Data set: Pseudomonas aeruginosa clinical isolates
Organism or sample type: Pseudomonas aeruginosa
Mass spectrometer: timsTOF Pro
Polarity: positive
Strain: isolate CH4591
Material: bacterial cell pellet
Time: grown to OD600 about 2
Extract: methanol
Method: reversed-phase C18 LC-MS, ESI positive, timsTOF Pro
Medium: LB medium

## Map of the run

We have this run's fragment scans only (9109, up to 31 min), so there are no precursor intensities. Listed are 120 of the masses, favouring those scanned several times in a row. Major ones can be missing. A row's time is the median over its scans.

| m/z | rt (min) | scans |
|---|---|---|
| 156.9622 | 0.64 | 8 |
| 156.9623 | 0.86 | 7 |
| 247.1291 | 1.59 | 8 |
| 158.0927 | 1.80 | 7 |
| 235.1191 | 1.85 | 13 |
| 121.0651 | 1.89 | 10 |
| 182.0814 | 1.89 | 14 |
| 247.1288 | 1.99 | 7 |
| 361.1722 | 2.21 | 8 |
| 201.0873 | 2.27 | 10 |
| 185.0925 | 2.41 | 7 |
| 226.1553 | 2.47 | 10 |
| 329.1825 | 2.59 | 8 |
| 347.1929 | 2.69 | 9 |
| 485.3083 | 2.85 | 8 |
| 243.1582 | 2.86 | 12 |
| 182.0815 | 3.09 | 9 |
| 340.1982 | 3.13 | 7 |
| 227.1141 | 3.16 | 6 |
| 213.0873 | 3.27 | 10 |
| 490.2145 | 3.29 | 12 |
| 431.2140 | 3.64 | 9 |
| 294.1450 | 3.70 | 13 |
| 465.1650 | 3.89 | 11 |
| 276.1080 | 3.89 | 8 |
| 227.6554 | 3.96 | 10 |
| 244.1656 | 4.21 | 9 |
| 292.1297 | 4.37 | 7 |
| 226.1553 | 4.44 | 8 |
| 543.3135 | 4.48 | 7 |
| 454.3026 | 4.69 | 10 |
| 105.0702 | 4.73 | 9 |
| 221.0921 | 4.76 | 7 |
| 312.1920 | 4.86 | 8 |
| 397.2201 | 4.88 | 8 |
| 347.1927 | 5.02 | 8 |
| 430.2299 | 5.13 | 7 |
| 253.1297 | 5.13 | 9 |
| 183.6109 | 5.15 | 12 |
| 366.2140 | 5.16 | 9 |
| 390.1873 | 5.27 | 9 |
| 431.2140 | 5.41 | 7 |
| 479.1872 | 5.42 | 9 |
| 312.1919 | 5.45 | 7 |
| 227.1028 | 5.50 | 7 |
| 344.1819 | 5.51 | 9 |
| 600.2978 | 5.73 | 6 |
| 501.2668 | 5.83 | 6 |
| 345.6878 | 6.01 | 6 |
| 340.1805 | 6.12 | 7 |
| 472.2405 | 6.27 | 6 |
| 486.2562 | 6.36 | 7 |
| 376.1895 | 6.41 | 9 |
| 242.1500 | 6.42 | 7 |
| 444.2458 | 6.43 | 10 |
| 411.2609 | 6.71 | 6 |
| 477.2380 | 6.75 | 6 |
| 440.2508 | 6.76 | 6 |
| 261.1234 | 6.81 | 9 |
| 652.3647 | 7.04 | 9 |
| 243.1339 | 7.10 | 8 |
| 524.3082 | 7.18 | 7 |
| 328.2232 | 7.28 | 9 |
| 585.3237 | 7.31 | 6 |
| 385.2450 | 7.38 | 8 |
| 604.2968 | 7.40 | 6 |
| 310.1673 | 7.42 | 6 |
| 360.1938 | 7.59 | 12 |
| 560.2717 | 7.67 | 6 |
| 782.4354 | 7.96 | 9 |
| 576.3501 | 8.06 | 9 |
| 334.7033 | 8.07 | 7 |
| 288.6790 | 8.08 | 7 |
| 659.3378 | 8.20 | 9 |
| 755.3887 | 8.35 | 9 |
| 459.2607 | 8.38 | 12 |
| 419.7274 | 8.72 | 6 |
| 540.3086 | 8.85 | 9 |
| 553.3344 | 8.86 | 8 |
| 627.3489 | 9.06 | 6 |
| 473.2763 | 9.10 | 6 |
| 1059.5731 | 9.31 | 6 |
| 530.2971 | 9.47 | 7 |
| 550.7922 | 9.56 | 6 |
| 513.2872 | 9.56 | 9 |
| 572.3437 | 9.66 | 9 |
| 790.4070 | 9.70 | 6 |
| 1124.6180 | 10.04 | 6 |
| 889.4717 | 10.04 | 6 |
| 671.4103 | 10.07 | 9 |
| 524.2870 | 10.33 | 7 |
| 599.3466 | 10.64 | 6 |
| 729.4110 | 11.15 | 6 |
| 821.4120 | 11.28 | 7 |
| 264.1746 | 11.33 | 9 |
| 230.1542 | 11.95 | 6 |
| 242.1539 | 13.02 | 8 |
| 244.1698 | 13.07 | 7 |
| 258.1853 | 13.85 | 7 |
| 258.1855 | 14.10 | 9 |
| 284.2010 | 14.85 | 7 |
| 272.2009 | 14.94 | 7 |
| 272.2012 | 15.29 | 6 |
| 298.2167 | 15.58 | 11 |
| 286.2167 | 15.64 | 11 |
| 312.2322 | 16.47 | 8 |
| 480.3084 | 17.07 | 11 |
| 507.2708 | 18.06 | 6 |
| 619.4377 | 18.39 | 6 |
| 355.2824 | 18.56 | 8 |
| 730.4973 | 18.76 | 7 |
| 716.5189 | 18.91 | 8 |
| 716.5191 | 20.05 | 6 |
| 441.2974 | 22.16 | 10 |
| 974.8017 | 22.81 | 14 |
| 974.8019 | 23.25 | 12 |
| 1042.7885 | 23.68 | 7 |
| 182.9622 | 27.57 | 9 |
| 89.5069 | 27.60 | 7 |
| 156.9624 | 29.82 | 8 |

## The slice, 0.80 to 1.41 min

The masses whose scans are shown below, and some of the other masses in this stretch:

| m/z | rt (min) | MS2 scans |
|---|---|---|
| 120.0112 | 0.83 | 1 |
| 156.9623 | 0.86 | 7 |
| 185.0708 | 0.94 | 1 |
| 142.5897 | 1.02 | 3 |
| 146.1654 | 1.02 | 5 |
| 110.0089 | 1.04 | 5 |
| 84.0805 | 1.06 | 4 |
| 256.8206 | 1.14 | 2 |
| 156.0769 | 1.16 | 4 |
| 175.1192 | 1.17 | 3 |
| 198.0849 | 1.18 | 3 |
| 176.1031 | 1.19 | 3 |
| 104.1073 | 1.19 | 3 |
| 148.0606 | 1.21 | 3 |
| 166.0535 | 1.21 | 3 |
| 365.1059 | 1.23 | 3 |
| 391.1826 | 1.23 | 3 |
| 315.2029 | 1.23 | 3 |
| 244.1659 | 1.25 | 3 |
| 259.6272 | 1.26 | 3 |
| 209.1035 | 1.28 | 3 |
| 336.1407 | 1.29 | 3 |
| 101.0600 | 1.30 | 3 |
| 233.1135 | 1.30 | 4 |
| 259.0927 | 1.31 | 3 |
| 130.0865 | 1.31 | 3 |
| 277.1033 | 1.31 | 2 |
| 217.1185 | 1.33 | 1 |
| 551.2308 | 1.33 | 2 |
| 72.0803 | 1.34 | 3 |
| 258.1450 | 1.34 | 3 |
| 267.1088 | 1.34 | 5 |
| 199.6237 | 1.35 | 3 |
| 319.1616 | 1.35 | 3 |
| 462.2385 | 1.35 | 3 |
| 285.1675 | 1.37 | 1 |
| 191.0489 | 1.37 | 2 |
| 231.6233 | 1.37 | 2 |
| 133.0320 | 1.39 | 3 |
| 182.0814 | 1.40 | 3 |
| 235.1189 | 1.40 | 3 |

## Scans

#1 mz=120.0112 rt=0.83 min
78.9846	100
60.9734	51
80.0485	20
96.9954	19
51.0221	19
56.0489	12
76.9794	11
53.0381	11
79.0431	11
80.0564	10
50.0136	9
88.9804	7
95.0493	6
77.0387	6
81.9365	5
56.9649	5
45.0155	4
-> The ion is C3H6NO2S+. (p = 0.92).
Peak assignments:
56.0489 C3H6N+ (O2S lost)
60.9734 CHOS+ (C2H5NO lost)
78.9846 CH3O2S+ (C2H3N lost)

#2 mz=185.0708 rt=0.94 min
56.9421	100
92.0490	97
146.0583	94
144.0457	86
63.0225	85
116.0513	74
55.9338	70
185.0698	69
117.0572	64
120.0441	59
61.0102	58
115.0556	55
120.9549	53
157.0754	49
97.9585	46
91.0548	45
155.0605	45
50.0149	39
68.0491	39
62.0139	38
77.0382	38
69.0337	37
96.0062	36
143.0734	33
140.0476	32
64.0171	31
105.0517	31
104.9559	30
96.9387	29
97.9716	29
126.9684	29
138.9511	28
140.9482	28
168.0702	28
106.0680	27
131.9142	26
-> The ion is C11H9N2O+. This ion alone may not settle the call. Much of the strong signal is not assigned to this ion.

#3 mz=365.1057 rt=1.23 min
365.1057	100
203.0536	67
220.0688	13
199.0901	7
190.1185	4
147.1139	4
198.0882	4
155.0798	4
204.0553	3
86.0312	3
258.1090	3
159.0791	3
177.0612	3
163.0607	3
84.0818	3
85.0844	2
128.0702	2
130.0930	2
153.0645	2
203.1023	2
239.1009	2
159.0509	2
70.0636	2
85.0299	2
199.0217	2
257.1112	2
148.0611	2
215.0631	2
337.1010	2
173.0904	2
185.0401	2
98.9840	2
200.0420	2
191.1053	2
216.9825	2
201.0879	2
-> The ion is C12H22NaO11+. (p = 1.00). Class: Organooxygen compounds.
Peak assignments:
203.0536 C6H12NaO6+
365.1057 precursor

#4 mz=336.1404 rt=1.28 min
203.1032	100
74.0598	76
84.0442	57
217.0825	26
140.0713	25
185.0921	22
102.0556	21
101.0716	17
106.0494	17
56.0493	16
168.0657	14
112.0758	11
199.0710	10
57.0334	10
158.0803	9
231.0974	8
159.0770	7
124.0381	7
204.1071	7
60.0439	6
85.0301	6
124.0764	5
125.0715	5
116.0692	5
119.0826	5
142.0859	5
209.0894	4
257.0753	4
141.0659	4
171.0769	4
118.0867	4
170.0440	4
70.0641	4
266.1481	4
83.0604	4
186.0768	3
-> Tentatively Thr-Glu-Ser, CC(O)C(N)C(=O)NC(CCC(=O)O)C(=O)NC(CO)C(=O)O or a related isomer (C12H21N3O8, [M+H]+). (p = 0.52). Class: Polypeptides.
Ranked candidates for C12H21N3O8 [M+H]+:
Thr-Glu-Ser, CC(O)C(N)C(=O)NC(CCC(=O)O)C(=O)NC(CO)C(=O)O 0.38
not listed 0.62
Peak assignments:
56.0493 C3H6N+
57.0334 C3H5O+
60.0439 C2H6NO+
74.0598 C3H8NO+
84.0442 C4H6NO+
101.0716 C4H9N2O+
102.0556 C4H8NO2+
106.0494 C3H8NO3+
112.0758 C6H10NO+
119.0826 C4H11N2O2+
124.0764 C7H10NO+
125.0715 C6H9N2O+
140.0713 C7H10NO2+
141.0659 C6H9N2O2+
142.0859 C7H12NO2+
159.0770 C6H11N2O3+
168.0657 C8H10NO3+
171.0769 C7H11N2O3+
185.0921 C8H13N2O3+
199.0710 C8H11N2O4+
203.1032 C8H15N2O4+
217.0825 C8H13N2O5+
231.0974 C9H15N2O5+

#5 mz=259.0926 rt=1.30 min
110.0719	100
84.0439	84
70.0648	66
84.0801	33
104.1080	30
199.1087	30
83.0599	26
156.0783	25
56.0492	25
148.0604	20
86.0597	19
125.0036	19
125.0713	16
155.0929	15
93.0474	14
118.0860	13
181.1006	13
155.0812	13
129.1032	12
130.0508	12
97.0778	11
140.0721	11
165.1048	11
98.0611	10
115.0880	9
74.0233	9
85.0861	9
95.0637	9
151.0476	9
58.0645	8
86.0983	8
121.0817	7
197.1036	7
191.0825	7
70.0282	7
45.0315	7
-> Tentative composition C10H15N2O6+. (p = 0.56).
Ranked candidates for C10H14N2O6 [M+H]+:
PyroGlu-Glu, O=C(O)CCC(NC(=O)C1CCC(=O)N1)C(=O)O 0.17
not listed 0.83
Peak assignments:
56.0492 C3H6N+
58.0645 C3H8N+
70.0282 C3H4NO+
70.0648 C4H8N+
74.0233 C2H4NO2+
83.0599 C4H7N2+
84.0439 C4H6NO+
84.0801 C5H10N+
86.0597 C4H8NO+
98.0611 C5H8NO+
118.0860 C5H12NO2+
125.0713 C6H9N2O+
129.1032 C6H13N2O+
130.0508 C5H8NO3+
148.0604 C5H10NO4+
155.0812 C7H11N2O2+

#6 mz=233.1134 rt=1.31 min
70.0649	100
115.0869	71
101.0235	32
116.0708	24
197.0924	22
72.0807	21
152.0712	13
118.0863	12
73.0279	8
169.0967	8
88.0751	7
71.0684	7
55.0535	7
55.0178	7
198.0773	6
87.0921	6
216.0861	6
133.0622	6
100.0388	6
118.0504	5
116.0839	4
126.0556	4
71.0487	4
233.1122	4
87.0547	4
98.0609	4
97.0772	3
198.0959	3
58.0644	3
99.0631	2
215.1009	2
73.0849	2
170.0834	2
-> [M+H]+ of C9H16N2O5, probably N2-Succinyl-ornithine, NCCCC(NC(=O)CCC(=O)O)C(=O)O. (p = 0.73). Class: Carboxylic acids and derivatives.
Ranked candidates for C9H16N2O5 [M+H]+:
N2-Succinyl-ornithine, NCCCC(NC(=O)CCC(=O)O)C(=O)O 0.73
not listed 0.27
Peak assignments:
55.0178 C3H3O+
55.0535 C4H7+
70.0649 C4H8N+
71.0487 C4H7O+
72.0807 C4H10N+
73.0279 C3H5O2+
87.0921 C4H11N2+
88.0751 C4H10NO+
100.0388 C4H6NO2+
101.0235 C4H5O3+ from *C(=O)CCC(=O)O
115.0869 C5H11N2O+
116.0708 C5H10NO2+ from *C(CCCN)C(=O)O
118.0504 C4H8NO3+ from *NC(=O)CCC(=O)O
118.0863 C5H12NO2+ from *C(CCCN)C(=O)O
126.0556 C6H8NO2+
152.0712 C8H10NO2+
169.0967 C8H13N2O2+ (CH2O2 + H2O lost)
197.0924 C9H13N2O3+ (2 H2O lost)
198.0773 C9H12NO4+ (H2O + NH3 lost)
216.0861 C9H14NO5+ (NH3 lost)
233.1122 precursor

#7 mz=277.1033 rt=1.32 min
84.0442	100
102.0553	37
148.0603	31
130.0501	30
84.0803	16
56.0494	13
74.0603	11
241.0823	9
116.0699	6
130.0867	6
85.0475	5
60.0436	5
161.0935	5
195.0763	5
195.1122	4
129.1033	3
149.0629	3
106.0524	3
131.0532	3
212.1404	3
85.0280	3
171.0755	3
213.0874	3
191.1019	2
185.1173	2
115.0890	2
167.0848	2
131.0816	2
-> Tentatively Glu-glu, NC(CCC(=O)O)C(=O)NC(CCC(=O)O)C(=O)O or a related isomer (C10H16N2O7, [M+H]+). (p = 0.67). Class: Carboxylic acids and derivatives.
Peak assignments:
56.0494 C3H6N+
60.0436 C2H6NO+
74.0603 C3H8NO+
84.0442 C4H6NO+
84.0803 C5H10N+
102.0553 C4H8NO2+
116.0699 C5H10NO2+
130.0501 C5H8NO3+
130.0867 C6H12NO2+
148.0603 C5H10NO4+
195.0763 C9H11N2O3+
241.0823 C10H13N2O5+ (2 H2O lost)

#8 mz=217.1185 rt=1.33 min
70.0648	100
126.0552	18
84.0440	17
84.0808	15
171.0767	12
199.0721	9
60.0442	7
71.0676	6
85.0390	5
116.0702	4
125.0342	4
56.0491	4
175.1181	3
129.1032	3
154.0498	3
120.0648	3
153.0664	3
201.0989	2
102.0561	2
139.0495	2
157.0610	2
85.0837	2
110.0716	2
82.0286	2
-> Likely formula C9H16N2O4 ([M+H]+, ion C9H17N2O4+). (p = 0.95). Class: Carboxylic acids and derivatives.
Peak assignments:
60.0442 C2H6NO+
70.0648 C4H8N+
84.0440 C4H6NO+
84.0808 C5H10N+
85.0390 C3H5N2O+
116.0702 C5H10NO2+
126.0552 C6H8NO2+ (C3H9NO2 lost)
171.0767 C7H11N2O3+ (C2H6O lost)

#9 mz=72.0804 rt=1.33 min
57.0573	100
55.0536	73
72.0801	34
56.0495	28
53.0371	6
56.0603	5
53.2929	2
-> Likely formula C4H9N ([M+H]+, ion C4H10N+). (p = 0.90).
Ranked candidates for C4H9N [M+H]+:
Pyrrolidine, C1CCNC1 0.32
cyclopropyl(methanidyl)azanium, [CH2-][NH2+]C1CC1 0.06
methanidyl(prop-2-enyl)azanium, C=CC[NH2+][CH2-] 0.05
1-methanidylazetidin-1-ium, [CH2-][NH+]1CCC1 0.05
N-methylprop-1-en-2-amine, C=C(C)NC 0.04
not listed 0.48
Peak assignments:
55.0536 C4H7+ (NH3 lost)
56.0495 C3H6N+ (CH4 lost)
72.0801 precursor

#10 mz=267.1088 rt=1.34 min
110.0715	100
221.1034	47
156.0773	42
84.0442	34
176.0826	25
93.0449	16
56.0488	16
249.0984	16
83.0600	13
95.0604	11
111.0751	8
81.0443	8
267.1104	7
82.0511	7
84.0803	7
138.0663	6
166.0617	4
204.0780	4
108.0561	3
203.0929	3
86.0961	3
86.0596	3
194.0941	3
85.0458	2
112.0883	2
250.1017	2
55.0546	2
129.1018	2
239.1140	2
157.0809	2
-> Tentatively O=C1CCC(C(=O)NC(Cc2cnc[nH]2)C(=O)O)N1 or a related isomer (C11H14N4O4, [M+H]+). (p = 0.61). Class: Carboxylic acids and derivatives.
Peak assignments:
56.0488 C3H6N+
81.0443 C4H5N2+
83.0600 C4H7N2+
84.0442 C4H6NO+
84.0803 C5H10N+
93.0449 C5H5N2+
95.0604 C5H7N2+
110.0715 C5H8N3+
138.0663 C6H8N3O+
156.0773 C6H10N3O2+
166.0617 C7H8N3O2+
176.0826 C9H10N3O+ (C2H5NO3 lost)
221.1034 C10H13N4O2+ (CH2O2 lost)
249.0984 C11H13N4O3+ (H2O lost)
267.1104 precursor

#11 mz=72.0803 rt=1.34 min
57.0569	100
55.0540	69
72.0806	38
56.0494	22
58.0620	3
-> Likely formula C4H9N ([M+H]+, ion C4H10N+). (p = 0.90).
Ranked candidates for C4H9N [M+H]+:
Pyrrolidine, C1CCNC1 0.32
cyclopropyl(methanidyl)azanium, [CH2-][NH2+]C1CC1 0.06
methanidyl(prop-2-enyl)azanium, C=CC[NH2+][CH2-] 0.05
1-methanidylazetidin-1-ium, [CH2-][NH+]1CCC1 0.05
N-methylprop-1-en-2-amine, C=C(C)NC 0.04
not listed 0.48
Peak assignments:
55.0540 C4H7+ (NH3 lost)
56.0494 C3H6N+ (CH4 lost)
72.0806 precursor

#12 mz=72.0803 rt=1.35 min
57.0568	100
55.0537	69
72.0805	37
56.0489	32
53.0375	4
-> Likely formula C4H9N ([M+H]+, ion C4H10N+). (p = 0.90).
Ranked candidates for C4H9N [M+H]+:
Pyrrolidine, C1CCNC1 0.32
cyclopropyl(methanidyl)azanium, [CH2-][NH2+]C1CC1 0.06
methanidyl(prop-2-enyl)azanium, C=CC[NH2+][CH2-] 0.05
1-methanidylazetidin-1-ium, [CH2-][NH+]1CCC1 0.05
N-methylprop-1-en-2-amine, C=C(C)NC 0.04
not listed 0.48
Peak assignments:
55.0537 C4H7+ (NH3 lost)
56.0489 C3H6N+ (CH4 lost)
72.0805 precursor

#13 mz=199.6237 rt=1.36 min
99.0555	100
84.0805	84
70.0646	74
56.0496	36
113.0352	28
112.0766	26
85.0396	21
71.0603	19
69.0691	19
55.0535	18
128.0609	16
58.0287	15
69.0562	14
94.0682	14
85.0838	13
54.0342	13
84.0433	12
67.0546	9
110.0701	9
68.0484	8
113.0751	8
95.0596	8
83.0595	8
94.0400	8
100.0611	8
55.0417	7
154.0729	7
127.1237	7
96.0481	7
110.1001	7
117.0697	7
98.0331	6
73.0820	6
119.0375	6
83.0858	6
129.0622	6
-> No annotation.

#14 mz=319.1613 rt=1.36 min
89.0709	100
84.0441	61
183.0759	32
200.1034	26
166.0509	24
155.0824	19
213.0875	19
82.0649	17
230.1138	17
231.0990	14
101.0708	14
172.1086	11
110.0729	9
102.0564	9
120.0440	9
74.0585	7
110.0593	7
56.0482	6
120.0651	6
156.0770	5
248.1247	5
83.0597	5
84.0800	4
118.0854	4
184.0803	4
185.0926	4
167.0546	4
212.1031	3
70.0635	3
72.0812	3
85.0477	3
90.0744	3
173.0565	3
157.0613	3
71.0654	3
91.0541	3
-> Tentatively Ala-Gln-Thr, CC(N)C(=O)NC(CCC(N)=O)C(=O)NC(C(=O)O)C(C)O or a related isomer (C12H22N4O6, [M+H]+). (p = 0.52). Class: Polypeptides.
Ranked candidates for C12H22N4O6 [M+H]+:
Ala-Gln-Thr, CC(N)C(=O)NC(CCC(N)=O)C(=O)NC(C(=O)O)C(C)O 0.37
not listed 0.63
Peak assignments:
82.0649 C5H8N+
83.0597 C4H7N2+
84.0441 C4H6NO+
84.0800 C5H10N+
89.0709 C3H9N2O+
101.0708 C4H9N2O+
120.0440 C7H6NO+
120.0651 C4H10NO3+
155.0824 C7H11N2O2+
156.0770 C6H10N3O2+
166.0509 C8H8NO3+
172.1086 C7H14N3O2+
183.0759 C8H11N2O3+
185.0926 C8H13N2O3+
200.1034 C8H14N3O3+
213.0875 C9H13N2O4+
230.1138 C9H16N3O4+ (C3H7NO2 lost)
248.1247 C9H18N3O5+ (C3H5NO lost)

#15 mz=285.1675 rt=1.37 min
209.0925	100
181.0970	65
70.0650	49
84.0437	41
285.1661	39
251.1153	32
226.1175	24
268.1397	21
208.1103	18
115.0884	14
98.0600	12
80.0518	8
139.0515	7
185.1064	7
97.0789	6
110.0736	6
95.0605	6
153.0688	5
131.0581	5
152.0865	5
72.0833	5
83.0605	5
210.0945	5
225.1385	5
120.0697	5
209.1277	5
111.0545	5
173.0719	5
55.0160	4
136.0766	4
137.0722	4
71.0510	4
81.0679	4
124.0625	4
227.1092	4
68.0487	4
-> Likely formula C11H20N6O3 ([M+H]+, ion C11H21N6O3+). (p = 0.83). Class: Carboxylic acids and derivatives.
Ranked candidates for C11H20N6O3 [M+H]+:
N=C(N)NCCCC1NC(=O)C(CCC(N)=O)NC1=O (in silico) 0.14
not listed 0.86
Peak assignments:
68.0487 C4H6N+
70.0650 C4H8N+
83.0605 C4H7N2+
84.0437 C4H6NO+
95.0605 C5H7N2+
98.0600 C5H8NO+
136.0766 C8H10NO+
137.0722 C7H9N2O+
181.0970 C9H13N2O2+
226.1175 C8H14N6O2+•
268.1397 C11H18N5O3+ (NH3 lost)
285.1661 precursor

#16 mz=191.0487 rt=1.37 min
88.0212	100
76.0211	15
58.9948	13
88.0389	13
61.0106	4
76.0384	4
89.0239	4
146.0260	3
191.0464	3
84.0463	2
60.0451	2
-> Likely formula C6H10N2O3S ([M+H]+, ion C6H11N2O3S+). (p = 0.95). Class: Carboxylic acids and derivatives.
Ranked candidates for C6H10N2O3S [M+H]+:
2-[[(4R)-1,3-thiazolidine-4-carbonyl]amino]acetic acid, O=C(O)CNC(=O)C1CSCN1 (in silico) 0.22
not listed 0.78
Peak assignments:
58.9948 C2H3S+
76.0211 C2H6NS+
88.0212 C3H6NS+
88.0389 C3H6NO2+

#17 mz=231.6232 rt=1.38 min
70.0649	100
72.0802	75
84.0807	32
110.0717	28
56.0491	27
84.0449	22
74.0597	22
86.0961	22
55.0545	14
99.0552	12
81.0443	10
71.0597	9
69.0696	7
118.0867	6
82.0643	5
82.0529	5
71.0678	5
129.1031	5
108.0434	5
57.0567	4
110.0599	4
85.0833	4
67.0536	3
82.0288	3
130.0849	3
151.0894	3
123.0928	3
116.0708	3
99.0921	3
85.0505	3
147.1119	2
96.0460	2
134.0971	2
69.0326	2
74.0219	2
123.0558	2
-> No confident match or formula.

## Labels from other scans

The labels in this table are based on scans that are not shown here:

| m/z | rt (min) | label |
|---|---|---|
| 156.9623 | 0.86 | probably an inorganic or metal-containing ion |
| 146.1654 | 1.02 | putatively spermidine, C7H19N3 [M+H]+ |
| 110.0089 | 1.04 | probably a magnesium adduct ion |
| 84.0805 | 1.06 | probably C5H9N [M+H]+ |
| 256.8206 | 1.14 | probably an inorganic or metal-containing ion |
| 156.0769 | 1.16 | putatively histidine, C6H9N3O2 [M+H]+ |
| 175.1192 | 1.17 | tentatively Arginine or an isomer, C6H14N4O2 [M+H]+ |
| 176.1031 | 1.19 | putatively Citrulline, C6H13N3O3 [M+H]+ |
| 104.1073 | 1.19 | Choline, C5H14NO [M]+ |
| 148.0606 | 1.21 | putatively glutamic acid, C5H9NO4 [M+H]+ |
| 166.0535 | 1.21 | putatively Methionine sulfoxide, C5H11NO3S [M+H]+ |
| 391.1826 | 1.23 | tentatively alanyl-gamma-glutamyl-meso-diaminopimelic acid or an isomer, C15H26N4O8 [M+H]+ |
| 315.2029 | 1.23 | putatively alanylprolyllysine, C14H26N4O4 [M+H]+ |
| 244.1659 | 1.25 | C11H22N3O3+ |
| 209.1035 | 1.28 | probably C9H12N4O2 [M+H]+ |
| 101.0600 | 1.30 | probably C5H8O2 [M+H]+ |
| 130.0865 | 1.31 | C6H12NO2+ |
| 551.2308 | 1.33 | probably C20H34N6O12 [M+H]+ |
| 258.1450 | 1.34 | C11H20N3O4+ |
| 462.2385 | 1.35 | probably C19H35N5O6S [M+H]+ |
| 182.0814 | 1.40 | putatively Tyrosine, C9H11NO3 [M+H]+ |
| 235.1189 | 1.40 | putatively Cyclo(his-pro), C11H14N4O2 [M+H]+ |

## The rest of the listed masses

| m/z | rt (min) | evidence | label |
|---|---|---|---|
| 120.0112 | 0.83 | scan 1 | C3H6NO2S+ |
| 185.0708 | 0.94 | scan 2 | probably C11H9N2O+ (the spectrum may be mixed) |
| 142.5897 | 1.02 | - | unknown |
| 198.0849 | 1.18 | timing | probably [M+Na]+ of the molecule that gives 176.1031 (putatively Citrulline) |
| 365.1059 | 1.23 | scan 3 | C12H22NaO11+ |
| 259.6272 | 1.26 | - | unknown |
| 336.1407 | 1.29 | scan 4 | tentatively Thr-Glu-Ser or an isomer, C12H21N3O8 [M+H]+ |
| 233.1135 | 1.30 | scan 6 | likely N2-Succinyl-ornithine, C9H16N2O5 [M+H]+ |
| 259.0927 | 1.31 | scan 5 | tentatively C10H15N2O6+ |
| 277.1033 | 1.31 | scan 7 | tentatively Glu-glu or an isomer, C10H16N2O7 [M+H]+ |
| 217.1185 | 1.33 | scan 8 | probably C9H16N2O4 [M+H]+ |
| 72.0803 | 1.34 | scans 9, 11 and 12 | probably C4H9N [M+H]+ |
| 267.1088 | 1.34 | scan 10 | tentatively O=C1CCC(C(=O)NC(Cc2cnc[nH]2)C(=O)O)N1 or an isomer, C11H14N4O4 [M+H]+ |
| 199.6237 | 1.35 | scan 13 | unknown |
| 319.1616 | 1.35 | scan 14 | tentatively Ala-Gln-Thr or an isomer, C12H22N4O6 [M+H]+ |
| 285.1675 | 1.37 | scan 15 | probably C11H20N6O3 [M+H]+ |
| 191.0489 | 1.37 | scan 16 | probably C6H10N2O3S [M+H]+ |
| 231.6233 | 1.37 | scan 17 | unknown |
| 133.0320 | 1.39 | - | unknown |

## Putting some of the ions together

- At 1.19 min, 2 masses probably come from one molecule, putatively Citrulline (C6H13N3O3): 176.1031 [M+H]+ and 198.0849 [M+Na]+.